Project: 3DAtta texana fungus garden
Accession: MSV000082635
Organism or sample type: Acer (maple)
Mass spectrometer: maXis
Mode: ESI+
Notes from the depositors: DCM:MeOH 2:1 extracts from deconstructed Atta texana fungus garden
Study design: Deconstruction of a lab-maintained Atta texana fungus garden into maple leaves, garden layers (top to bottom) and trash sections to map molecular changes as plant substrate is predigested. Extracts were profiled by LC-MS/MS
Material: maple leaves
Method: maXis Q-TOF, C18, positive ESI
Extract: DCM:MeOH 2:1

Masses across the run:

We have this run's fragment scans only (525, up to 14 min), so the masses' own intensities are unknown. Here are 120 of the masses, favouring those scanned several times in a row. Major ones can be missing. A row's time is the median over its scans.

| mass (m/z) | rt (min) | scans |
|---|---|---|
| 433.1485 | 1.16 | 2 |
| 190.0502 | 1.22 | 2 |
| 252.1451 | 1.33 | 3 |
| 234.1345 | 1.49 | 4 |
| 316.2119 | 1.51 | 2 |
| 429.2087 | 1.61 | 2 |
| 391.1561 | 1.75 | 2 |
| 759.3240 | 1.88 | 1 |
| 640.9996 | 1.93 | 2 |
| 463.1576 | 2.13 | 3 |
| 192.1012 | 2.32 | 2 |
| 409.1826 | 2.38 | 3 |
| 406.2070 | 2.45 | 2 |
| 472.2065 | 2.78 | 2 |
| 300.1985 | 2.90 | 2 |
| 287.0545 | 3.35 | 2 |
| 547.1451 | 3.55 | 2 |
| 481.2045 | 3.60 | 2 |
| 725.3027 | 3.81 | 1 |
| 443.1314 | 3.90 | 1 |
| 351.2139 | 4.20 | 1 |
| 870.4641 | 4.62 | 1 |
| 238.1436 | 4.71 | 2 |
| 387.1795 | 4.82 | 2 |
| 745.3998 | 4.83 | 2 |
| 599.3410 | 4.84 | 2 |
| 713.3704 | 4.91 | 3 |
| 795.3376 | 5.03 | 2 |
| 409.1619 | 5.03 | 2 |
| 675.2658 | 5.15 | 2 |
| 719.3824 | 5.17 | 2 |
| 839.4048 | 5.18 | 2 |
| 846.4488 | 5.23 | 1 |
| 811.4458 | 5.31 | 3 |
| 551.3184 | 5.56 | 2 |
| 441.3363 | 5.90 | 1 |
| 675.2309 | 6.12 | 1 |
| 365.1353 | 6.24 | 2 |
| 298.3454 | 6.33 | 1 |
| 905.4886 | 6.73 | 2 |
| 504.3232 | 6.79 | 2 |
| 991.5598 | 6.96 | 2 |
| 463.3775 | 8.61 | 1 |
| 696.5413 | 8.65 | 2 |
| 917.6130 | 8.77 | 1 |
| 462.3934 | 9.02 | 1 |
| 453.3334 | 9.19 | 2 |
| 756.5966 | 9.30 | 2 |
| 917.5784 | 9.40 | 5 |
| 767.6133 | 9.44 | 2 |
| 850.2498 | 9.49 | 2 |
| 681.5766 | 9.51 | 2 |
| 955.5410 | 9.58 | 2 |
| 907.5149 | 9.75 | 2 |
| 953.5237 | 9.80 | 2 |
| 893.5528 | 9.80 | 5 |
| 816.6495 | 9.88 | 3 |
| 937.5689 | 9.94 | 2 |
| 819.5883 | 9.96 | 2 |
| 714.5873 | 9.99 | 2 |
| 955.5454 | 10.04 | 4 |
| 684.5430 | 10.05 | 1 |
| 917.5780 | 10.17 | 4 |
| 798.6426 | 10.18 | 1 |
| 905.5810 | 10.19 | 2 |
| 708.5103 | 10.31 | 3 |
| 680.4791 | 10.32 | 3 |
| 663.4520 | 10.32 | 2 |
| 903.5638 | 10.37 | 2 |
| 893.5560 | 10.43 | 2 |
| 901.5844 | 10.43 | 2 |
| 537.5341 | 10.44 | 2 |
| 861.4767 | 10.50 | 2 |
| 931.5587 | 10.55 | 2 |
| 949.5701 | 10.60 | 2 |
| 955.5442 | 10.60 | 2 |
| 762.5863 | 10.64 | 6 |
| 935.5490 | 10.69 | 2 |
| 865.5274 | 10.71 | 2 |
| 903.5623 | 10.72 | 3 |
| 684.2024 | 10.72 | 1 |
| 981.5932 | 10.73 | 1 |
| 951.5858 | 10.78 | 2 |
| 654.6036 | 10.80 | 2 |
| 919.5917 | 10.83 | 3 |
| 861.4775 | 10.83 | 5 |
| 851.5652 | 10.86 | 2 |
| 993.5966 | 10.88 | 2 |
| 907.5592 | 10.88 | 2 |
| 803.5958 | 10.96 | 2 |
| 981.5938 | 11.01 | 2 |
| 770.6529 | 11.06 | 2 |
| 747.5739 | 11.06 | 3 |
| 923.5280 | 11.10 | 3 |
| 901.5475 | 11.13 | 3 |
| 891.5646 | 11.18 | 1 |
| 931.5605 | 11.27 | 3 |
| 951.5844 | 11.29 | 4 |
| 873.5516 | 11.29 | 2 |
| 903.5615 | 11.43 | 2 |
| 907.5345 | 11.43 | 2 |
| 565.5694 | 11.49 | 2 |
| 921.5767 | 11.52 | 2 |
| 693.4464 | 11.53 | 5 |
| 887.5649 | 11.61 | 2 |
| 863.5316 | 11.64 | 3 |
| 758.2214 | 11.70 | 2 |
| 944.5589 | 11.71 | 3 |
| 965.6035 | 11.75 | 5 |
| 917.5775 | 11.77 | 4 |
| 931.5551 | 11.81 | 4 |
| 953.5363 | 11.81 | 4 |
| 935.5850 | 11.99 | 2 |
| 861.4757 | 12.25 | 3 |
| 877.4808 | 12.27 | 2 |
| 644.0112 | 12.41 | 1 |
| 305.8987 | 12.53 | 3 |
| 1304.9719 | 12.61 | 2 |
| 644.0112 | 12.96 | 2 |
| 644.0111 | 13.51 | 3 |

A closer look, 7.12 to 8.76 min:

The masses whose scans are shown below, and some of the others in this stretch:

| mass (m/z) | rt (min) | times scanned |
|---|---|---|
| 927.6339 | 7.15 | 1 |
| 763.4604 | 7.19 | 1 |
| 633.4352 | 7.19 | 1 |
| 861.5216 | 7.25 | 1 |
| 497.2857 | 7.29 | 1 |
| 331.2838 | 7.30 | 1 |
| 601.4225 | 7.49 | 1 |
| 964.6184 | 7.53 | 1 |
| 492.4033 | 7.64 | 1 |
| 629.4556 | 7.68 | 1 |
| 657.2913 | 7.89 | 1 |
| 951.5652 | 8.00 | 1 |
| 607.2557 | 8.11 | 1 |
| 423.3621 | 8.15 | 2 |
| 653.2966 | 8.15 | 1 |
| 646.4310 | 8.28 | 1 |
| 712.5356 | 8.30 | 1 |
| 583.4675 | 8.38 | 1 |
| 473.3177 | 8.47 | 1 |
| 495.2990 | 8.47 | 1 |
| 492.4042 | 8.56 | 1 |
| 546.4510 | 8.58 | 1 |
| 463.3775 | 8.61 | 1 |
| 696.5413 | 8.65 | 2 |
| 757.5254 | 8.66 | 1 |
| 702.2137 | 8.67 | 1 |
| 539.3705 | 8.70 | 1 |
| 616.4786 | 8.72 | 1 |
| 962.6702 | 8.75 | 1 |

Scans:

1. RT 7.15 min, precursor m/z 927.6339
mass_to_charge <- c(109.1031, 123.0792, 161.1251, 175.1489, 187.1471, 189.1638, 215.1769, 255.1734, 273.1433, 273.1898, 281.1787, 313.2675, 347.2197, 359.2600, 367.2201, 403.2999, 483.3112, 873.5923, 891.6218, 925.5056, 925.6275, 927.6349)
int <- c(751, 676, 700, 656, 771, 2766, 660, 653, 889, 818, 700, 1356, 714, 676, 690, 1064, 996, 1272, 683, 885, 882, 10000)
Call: Formula: undetermined. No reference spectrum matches.

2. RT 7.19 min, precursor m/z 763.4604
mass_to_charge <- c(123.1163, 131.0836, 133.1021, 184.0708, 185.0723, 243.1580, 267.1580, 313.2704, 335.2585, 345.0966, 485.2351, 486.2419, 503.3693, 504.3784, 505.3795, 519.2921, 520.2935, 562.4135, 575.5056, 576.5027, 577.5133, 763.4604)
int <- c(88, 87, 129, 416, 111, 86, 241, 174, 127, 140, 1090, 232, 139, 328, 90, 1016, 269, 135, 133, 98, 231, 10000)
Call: By mass alone: 123.1163 C9H15+. Formula: undetermined. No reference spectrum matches.

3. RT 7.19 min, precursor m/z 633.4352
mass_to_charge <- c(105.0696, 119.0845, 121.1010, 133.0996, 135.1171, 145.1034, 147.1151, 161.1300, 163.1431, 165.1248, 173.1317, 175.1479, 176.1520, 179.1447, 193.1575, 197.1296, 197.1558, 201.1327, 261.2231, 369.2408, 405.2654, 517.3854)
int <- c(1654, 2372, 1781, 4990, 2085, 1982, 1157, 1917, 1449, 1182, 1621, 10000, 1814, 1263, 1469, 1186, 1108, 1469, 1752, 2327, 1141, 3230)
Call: Tentative composition C37H61O8+. Confidence 0.59.
Peak assignments:
  105.0696 C8H9+
  119.0845 C9H11+
  121.1010 C9H13+
  135.1171 C10H15+
  173.1317 C13H17+
  175.1479 C13H19+
  193.1575 C13H21O+
  369.2408 C24H33O3+
  405.2654 C24H37O5+
  517.3854 C32H53O5+
Candidates for C37H60O8 [M+H]+, with the chance of each:
  momordicoside F1, COC(C)(C)C=CCC(C)C1CCC2(C)C3C=CC45OCC3(CCC12C)C4CCC(OC1OC(CO)C(O)C(O)C1O)C5(C)C (0.13)
  not listed (0.87)

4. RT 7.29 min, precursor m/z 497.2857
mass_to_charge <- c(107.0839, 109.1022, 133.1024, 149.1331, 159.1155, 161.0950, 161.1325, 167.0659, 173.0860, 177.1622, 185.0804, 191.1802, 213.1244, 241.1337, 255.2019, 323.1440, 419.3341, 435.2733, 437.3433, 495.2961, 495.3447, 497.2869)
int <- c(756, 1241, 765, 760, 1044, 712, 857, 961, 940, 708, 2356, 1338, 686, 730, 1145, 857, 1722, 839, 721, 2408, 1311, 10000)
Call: By mass alone: 161.1325 C12H17+, 149.1331 C11H17+. Formula: undetermined. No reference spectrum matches.

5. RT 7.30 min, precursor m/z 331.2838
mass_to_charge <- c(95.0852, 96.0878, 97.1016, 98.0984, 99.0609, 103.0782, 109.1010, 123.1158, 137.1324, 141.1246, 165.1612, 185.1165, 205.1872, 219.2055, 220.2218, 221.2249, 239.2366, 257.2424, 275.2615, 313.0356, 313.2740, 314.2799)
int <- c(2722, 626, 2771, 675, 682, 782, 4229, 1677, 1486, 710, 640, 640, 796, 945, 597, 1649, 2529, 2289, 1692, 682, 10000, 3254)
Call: Likely formula C19H38O4 ([M+H]+, ion C19H39O4+). Confidence 0.71.
Peak assignments:
  95.0852 C7H11+
  97.1016 C7H13+
  109.1010 C8H13+
  123.1158 C9H15+
  137.1324 C10H17+
  221.2249 C16H29+
  239.2366 C16H31O+ (loss of C3H8O3)
  313.2740 C19H37O3+ (loss of H2O)

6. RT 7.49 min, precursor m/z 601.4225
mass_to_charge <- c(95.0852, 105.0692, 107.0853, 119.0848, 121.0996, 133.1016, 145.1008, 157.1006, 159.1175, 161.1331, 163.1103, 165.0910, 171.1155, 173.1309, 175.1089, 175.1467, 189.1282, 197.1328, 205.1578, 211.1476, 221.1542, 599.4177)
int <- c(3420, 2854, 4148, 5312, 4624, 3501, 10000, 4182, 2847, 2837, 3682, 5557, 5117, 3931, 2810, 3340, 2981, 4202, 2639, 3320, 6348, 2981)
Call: Ion formula C40H57O4+; adduct and structure open. Confidence 1.00. Class: Prenol lipids.
Peak assignments:
  95.0852 C7H11+
  105.0692 C8H9+
  107.0853 C8H11+
  119.0848 C9H11+
  133.1016 C10H13+
  145.1008 C11H13+
  157.1006 C12H13+
  159.1175 C12H15+
  161.1331 C12H17+
  165.0910 C10H13O2+
  171.1155 C13H15+
  189.1282 C13H17O+
  197.1328 C15H17+
  205.1578 C14H21O+
  211.1476 C16H19+
  221.1542 C14H21O2+

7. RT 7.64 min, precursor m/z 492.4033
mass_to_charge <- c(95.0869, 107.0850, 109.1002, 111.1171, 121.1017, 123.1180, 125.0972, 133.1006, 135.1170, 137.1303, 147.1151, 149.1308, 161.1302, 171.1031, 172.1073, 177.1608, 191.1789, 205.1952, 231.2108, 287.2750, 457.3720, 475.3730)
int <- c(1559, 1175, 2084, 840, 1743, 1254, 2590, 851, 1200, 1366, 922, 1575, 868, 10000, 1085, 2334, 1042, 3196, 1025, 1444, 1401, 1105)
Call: Tentative composition C30H54NO4+. Another ion of the same compound would help confirm this. Confidence 0.53.
Peak assignments:
  107.0850 C8H11+
  109.1002 C8H13+
  111.1171 C8H15+
  121.1017 C9H13+
  133.1006 C10H13+
  135.1170 C10H15+
  171.1031 C12H13N+•
  191.1789 C14H23+
  205.1952 C15H25+
  231.2108 C17H27+

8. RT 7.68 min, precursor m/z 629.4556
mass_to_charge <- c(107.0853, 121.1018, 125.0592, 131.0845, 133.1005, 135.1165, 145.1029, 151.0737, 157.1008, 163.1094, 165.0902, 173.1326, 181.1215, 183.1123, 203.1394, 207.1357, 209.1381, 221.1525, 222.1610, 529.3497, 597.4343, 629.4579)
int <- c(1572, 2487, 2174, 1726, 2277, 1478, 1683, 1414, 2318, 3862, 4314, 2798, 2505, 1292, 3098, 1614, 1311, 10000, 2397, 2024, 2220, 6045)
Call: Ion formula C42H61O4+; adduct and structure open. Confidence 0.93. Class: Prenol lipids.
Peak assignments:
  107.0853 C8H11+
  121.1018 C9H13+
  125.0592 C7H9O2+
  131.0845 C10H11+
  133.1005 C10H13+
  135.1165 C10H15+
  157.1008 C12H13+
  165.0902 C10H13O2+
  173.1326 C13H17+
  181.1215 C11H17O2+
  221.1525 C14H21O2+
  222.1610 C14H22O2+•
  629.4579 precursor

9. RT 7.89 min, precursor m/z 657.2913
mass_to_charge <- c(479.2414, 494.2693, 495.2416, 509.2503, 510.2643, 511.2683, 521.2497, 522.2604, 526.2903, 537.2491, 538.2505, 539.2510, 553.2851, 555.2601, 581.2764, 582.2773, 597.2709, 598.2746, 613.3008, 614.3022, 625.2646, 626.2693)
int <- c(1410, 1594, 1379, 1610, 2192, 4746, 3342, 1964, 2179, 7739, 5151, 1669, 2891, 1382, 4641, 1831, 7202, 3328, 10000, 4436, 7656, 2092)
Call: Mass differences fit CH4O to 625.2646, CO2 to 613.3008, C2H4O2 to 597.2709. Formula: undetermined. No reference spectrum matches.

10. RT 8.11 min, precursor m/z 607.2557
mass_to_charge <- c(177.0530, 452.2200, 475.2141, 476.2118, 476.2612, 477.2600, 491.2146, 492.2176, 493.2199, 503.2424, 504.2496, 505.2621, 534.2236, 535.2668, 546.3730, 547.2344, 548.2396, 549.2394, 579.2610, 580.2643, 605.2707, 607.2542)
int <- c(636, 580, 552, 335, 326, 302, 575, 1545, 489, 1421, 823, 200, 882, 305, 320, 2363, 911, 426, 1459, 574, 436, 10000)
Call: Mass differences fit CO to 579.2610, C2H4O2 to 547.2344, C5H8O4 to 475.2141. Formula: undetermined. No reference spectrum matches.

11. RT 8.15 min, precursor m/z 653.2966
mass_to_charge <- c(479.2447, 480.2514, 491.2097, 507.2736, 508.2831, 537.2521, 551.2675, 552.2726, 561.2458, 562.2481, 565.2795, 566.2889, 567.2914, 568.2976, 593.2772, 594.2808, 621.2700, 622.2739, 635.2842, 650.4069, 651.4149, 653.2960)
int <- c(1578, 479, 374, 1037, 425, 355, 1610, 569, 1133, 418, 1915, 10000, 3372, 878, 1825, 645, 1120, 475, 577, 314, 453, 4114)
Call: Likely formula C37H40N4O7 ([M+H]+, ion C37H41N4O7+). Confidence 0.95. Class: Tetrapyrroles and derivatives.
Peak assignments:
  551.2675 C33H35N4O4+
  565.2795 C34H37N4O4+ (loss of C3H4O3)
  593.2772 C35H37N4O5+ (loss of C2H4O2)
  621.2700 C36H37N4O6+ (loss of CH4O)
  635.2842 C37H39N4O6+ (loss of H2O)
  653.2960 precursor
Candidates for C37H40N4O7 [M+H]+, with the chance of each:
  C=Cc1c(C)c2cc3nc(c4c5nc(cc6[nH]c(cc1[nH]2)c(C)c6CC)C(C)=C5C(=O)OC4(OC)C(=O)OC)C(CCC(=O)OC)C3C (0.15)
  C=Cc1c(C)c2cc3nc(c(C(=O)C(=O)OC)c4nc(cc5[nH]c(cc1[nH]2)c(C)c5CC)C(C)=C4C(=O)OC)C(CCC(=O)OC)C3C (in silico) (0.05)
  not listed (0.80)

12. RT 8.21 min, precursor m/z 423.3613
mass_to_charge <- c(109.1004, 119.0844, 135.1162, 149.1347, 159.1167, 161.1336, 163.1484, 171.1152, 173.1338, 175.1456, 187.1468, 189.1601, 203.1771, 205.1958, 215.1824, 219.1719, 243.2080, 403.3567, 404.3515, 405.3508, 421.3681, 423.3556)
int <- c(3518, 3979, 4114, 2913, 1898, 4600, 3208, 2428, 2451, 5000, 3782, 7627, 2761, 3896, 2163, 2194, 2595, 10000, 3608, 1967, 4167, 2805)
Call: Mass differences fit H2O to 405.3508, HF to 403.3567. By mass alone: 163.1484 C12H19+, 159.1167 C12H15+, 135.1162 C10H15+, 109.1004 C8H13+. Formula: undetermined. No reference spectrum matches.

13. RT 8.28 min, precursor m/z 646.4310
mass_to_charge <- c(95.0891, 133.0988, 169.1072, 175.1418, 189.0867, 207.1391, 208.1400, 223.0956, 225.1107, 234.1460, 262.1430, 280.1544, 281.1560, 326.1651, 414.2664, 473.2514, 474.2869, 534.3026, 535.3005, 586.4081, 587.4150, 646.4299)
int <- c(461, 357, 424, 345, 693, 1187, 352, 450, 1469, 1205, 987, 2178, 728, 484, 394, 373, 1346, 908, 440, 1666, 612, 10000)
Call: Mass differences fit C2H4O2 to 586.4081. Formula: undetermined. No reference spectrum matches.

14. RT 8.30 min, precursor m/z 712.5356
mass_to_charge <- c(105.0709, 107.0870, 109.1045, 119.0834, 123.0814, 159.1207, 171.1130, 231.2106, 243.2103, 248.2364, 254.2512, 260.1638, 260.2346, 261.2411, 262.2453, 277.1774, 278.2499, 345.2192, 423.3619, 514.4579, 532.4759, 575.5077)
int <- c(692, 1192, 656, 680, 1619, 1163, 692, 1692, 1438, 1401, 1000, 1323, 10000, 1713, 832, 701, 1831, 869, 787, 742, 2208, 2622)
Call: A weak lead: HexCer 34:3;O3, C40H73NO9, [M+H]+. Confidence 0.67.
Peak assignments:
  231.2106 C17H27+
  243.2103 C18H27+
  248.2364 C17H30N+
  260.1638 C16H22NO2+
  261.2411 C15H33O3+
  345.2192 C25H29O+

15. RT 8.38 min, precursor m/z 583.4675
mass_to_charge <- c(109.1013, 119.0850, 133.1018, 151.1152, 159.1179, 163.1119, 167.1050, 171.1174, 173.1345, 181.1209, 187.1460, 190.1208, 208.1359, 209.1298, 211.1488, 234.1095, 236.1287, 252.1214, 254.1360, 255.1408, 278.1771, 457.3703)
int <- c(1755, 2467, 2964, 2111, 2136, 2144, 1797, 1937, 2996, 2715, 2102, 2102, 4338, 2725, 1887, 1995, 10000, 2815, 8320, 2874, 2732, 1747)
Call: By mass alone: 171.1174 C13H15+, 163.1119 C11H15O+, 133.1018 C10H13+, 119.0850 C9H11+, 109.1013 C8H13+. Formula: undetermined. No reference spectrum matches.

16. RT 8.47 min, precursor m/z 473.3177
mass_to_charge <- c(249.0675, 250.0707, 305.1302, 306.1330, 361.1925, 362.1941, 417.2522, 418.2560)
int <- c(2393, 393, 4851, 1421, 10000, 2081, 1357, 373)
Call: Likely formula C29H45O3P ([M+H]+, ion C29H46O3P+). Confidence 0.94. Class: Benzene and substituted derivatives.
Peak assignments:
  249.0675 C13H14O3P+
  305.1302 C17H22O3P+
  361.1925 C21H30O3P+
  417.2522 C25H38O3P+ (loss of C4H8)
Candidates for C29H45O3P [M+H]+, with the chance of each:
  CC(C)(C)c1ccc(OP(C)(=O)Oc2ccc(C(C)(C)C)cc2C(C)(C)C)c(C(C)(C)C)c1 (0.25)
  bis(2,4-ditert-butylphenyl) methyl phosphite, COP(Oc1ccc(C(C)(C)C)cc1C(C)(C)C)Oc1ccc(C(C)(C)C)cc1C(C)(C)C (0.14)
  Cc1cc(C(C)(C)C)c(OP(O)Oc2ccc(C(C)(C)C)cc2C(C)(C)C)c(C(C)(C)C)c1 (0.11)
  not listed (0.50)

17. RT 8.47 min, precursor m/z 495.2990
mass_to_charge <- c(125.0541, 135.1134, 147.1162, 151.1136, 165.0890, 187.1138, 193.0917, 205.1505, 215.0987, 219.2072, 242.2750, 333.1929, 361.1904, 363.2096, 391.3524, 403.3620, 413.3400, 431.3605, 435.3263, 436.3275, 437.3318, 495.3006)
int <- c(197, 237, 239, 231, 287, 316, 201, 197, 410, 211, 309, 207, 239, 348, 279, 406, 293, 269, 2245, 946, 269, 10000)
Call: Elutes with scan 16, and the two masses fit one molecule, C29H45O3P, as [M+H]+ there and [M+Na]+ here. That would make the ion C29H45NaO3P+.

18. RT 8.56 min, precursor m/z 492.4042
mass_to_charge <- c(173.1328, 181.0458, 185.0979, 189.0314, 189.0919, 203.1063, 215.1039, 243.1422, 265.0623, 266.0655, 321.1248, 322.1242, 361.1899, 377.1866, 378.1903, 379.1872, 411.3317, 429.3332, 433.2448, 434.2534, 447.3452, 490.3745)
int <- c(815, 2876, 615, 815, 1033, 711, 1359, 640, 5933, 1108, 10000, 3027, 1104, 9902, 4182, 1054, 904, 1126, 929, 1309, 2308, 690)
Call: Mass differences fit C2H7N to 447.3452. By mass alone: 173.1328 C13H17+. Formula: undetermined. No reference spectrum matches.

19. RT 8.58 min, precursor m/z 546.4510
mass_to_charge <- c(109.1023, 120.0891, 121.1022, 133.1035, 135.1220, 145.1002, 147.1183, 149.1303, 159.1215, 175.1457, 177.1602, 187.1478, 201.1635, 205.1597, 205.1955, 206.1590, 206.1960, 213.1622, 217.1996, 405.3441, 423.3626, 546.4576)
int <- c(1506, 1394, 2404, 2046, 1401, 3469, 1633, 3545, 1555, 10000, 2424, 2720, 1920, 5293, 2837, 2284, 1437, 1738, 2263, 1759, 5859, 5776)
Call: By mass alone: 145.1002 C11H13+. Formula: undetermined. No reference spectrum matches.

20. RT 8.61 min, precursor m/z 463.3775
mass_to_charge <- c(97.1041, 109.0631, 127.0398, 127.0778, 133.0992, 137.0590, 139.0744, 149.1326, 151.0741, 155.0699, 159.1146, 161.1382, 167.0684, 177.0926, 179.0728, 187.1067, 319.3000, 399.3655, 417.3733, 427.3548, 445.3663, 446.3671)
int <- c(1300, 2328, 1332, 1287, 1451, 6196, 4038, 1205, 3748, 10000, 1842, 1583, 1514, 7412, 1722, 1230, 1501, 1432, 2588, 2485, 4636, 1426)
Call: Likely formula C29H50O4 ([M+H]+, ion C29H51O4+). Confidence 0.83.
Peak assignments:
  127.0398 C6H7O3+
  137.0590 C8H9O2+
  139.0744 C8H11O2+
  149.1326 C11H17+
  151.0741 C9H11O2+
  155.0699 C8H11O3+
  319.3000 C22H39O+
  417.3733 C28H49O2+ (loss of CH2O2)
  427.3548 C29H47O2+ (loss of 2 H2O)
  445.3663 C29H49O3+ (loss of H2O)
Candidates for C29H50O4 [M+H]+, with the chance of each:
  Alpha-Tocospiro A, CC(=O)C1(O)C(C)=C(C)C(=O)C12CCC(C)(CCCC(C)CCCC(C)CCCC(C)C)O2 (0.26)
  CC(=O)C12OC(C)(CCCC(C)CCCC(C)CCCC(C)C)CCC1(O)C(=O)C(C)=C2C (0.17)
  CC1=C2CCC(C)(CCCC(C)CCCC(C)CCCC(C)C)OC23OC3(C)C(C)(O)C1=O (0.06)
  CC1=C(C)C(=O)C2(CCC(C)(CCCC(C)CCCC(C)CCCC(C)C)O2)C(C)(O)C1=O (0.05)
  CC1=C(C)C(=O)C2(C)OC(C)(CCCC(C)CCCC(C)CCCC(C)C)CCC2(O)C1=O (0.04)
  not listed (0.42)

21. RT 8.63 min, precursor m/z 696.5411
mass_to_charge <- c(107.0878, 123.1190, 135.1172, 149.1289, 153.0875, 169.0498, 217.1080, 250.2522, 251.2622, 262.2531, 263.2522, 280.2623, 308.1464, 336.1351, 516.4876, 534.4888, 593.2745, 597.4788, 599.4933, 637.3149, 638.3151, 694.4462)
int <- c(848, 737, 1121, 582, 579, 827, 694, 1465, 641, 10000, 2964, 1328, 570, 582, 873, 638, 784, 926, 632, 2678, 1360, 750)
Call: Ion formula C40H74NO8+; adduct and structure open. Confidence 1.00. Class: Sphingolipids.
Peak assignments:
  135.1172 C10H15+
  169.0498 C8H9O4+
  217.1080 C10H17O5+
  250.2522 C17H32N+
  262.2531 C18H32N+
  280.2623 C18H34NO+
  534.4888 C34H64NO3+

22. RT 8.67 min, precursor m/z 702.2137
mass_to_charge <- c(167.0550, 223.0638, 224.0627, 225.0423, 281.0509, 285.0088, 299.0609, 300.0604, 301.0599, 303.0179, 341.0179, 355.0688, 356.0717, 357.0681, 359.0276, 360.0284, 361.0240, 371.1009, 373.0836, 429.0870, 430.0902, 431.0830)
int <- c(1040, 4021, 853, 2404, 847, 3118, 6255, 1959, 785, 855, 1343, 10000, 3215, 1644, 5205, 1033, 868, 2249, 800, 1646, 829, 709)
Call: Reads as siloxane background ion. Confidence 0.95.

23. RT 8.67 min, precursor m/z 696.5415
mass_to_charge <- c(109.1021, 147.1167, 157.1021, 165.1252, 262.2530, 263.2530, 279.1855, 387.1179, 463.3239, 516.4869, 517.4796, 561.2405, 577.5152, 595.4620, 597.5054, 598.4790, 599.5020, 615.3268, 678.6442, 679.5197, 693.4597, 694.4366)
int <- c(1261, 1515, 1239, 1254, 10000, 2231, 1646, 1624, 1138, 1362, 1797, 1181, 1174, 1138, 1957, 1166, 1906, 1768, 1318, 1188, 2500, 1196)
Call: Tentative composition C40H74NO8+. Confidence 0.81. Class: Sphingolipids.
Peak assignments:
  109.1021 C8H13+
  147.1167 C11H15+
  262.2530 C18H32N+
  463.3239 C24H47O8+
  516.4869 C35H64O2+•
  517.4796 C31H65O5+
  577.5152 C37H69O4+
  595.4620 C38H61NO4+•
  597.5054 C36H69O6+ (loss of C4H5NO2)
  599.5020 C39H67O4+

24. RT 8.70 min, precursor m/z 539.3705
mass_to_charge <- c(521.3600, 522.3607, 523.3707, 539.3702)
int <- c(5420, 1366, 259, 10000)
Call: Tentative composition C32H52NaO5+. Confidence 0.51.
Peak assignments:
  521.3600 C32H50NaO4+ (loss of H2O)
  539.3702 precursor

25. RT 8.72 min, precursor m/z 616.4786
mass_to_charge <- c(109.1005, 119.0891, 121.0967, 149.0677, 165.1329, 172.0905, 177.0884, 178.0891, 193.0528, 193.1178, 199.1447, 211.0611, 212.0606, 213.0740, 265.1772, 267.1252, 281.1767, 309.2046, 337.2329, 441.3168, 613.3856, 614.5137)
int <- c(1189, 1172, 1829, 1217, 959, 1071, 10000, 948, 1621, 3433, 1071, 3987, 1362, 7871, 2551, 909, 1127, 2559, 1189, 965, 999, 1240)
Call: By mass alone: 121.0967 C4H13N2O2+, 109.1005 C8H13+. Formula: undetermined. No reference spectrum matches.

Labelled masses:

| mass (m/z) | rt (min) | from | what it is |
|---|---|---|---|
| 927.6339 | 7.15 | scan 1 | unknown |
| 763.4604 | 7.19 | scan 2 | unknown |
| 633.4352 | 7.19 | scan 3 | tentatively C37H61O8+ |
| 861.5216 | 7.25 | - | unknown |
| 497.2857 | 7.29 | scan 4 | unknown |
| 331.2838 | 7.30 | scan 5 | probably C19H38O4 [M+H]+ |
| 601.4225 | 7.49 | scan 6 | C40H57O4+ |
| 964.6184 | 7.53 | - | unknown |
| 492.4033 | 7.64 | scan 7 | tentatively C30H54NO4+ |
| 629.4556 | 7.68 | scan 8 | C42H61O4+ |
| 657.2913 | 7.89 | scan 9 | unknown |
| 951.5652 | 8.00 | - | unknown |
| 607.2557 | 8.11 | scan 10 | unknown |
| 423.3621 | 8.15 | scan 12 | unknown |
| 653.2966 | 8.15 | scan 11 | probably C37H40N4O7 [M+H]+ |
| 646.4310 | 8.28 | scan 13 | unknown |
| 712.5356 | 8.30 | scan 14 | tentatively HexCer 34:3;O3, C40H73NO9 [M+H]+ |
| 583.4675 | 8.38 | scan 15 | unknown |
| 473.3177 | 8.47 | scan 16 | probably C29H45O3P [M+H]+ |
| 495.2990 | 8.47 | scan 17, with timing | probably [M+Na]+ of the molecule that gives 473.3177 (C29H45O3P) |
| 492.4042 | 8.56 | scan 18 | unknown |
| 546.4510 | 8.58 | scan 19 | unknown |
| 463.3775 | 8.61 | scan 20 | probably C29H50O4 [M+H]+ |
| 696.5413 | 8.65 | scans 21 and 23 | C40H74NO8+ |
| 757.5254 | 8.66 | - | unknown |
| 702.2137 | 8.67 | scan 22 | probably a siloxane background ion |
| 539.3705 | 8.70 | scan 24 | tentatively C32H52NaO5+ |
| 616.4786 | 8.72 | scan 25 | unknown |
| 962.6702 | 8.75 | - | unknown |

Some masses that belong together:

- At 8.47 min, 2 masses probably come from one molecule, C29H45O3P: 473.3177 [M+H]+ and 495.2990 [M+Na]+.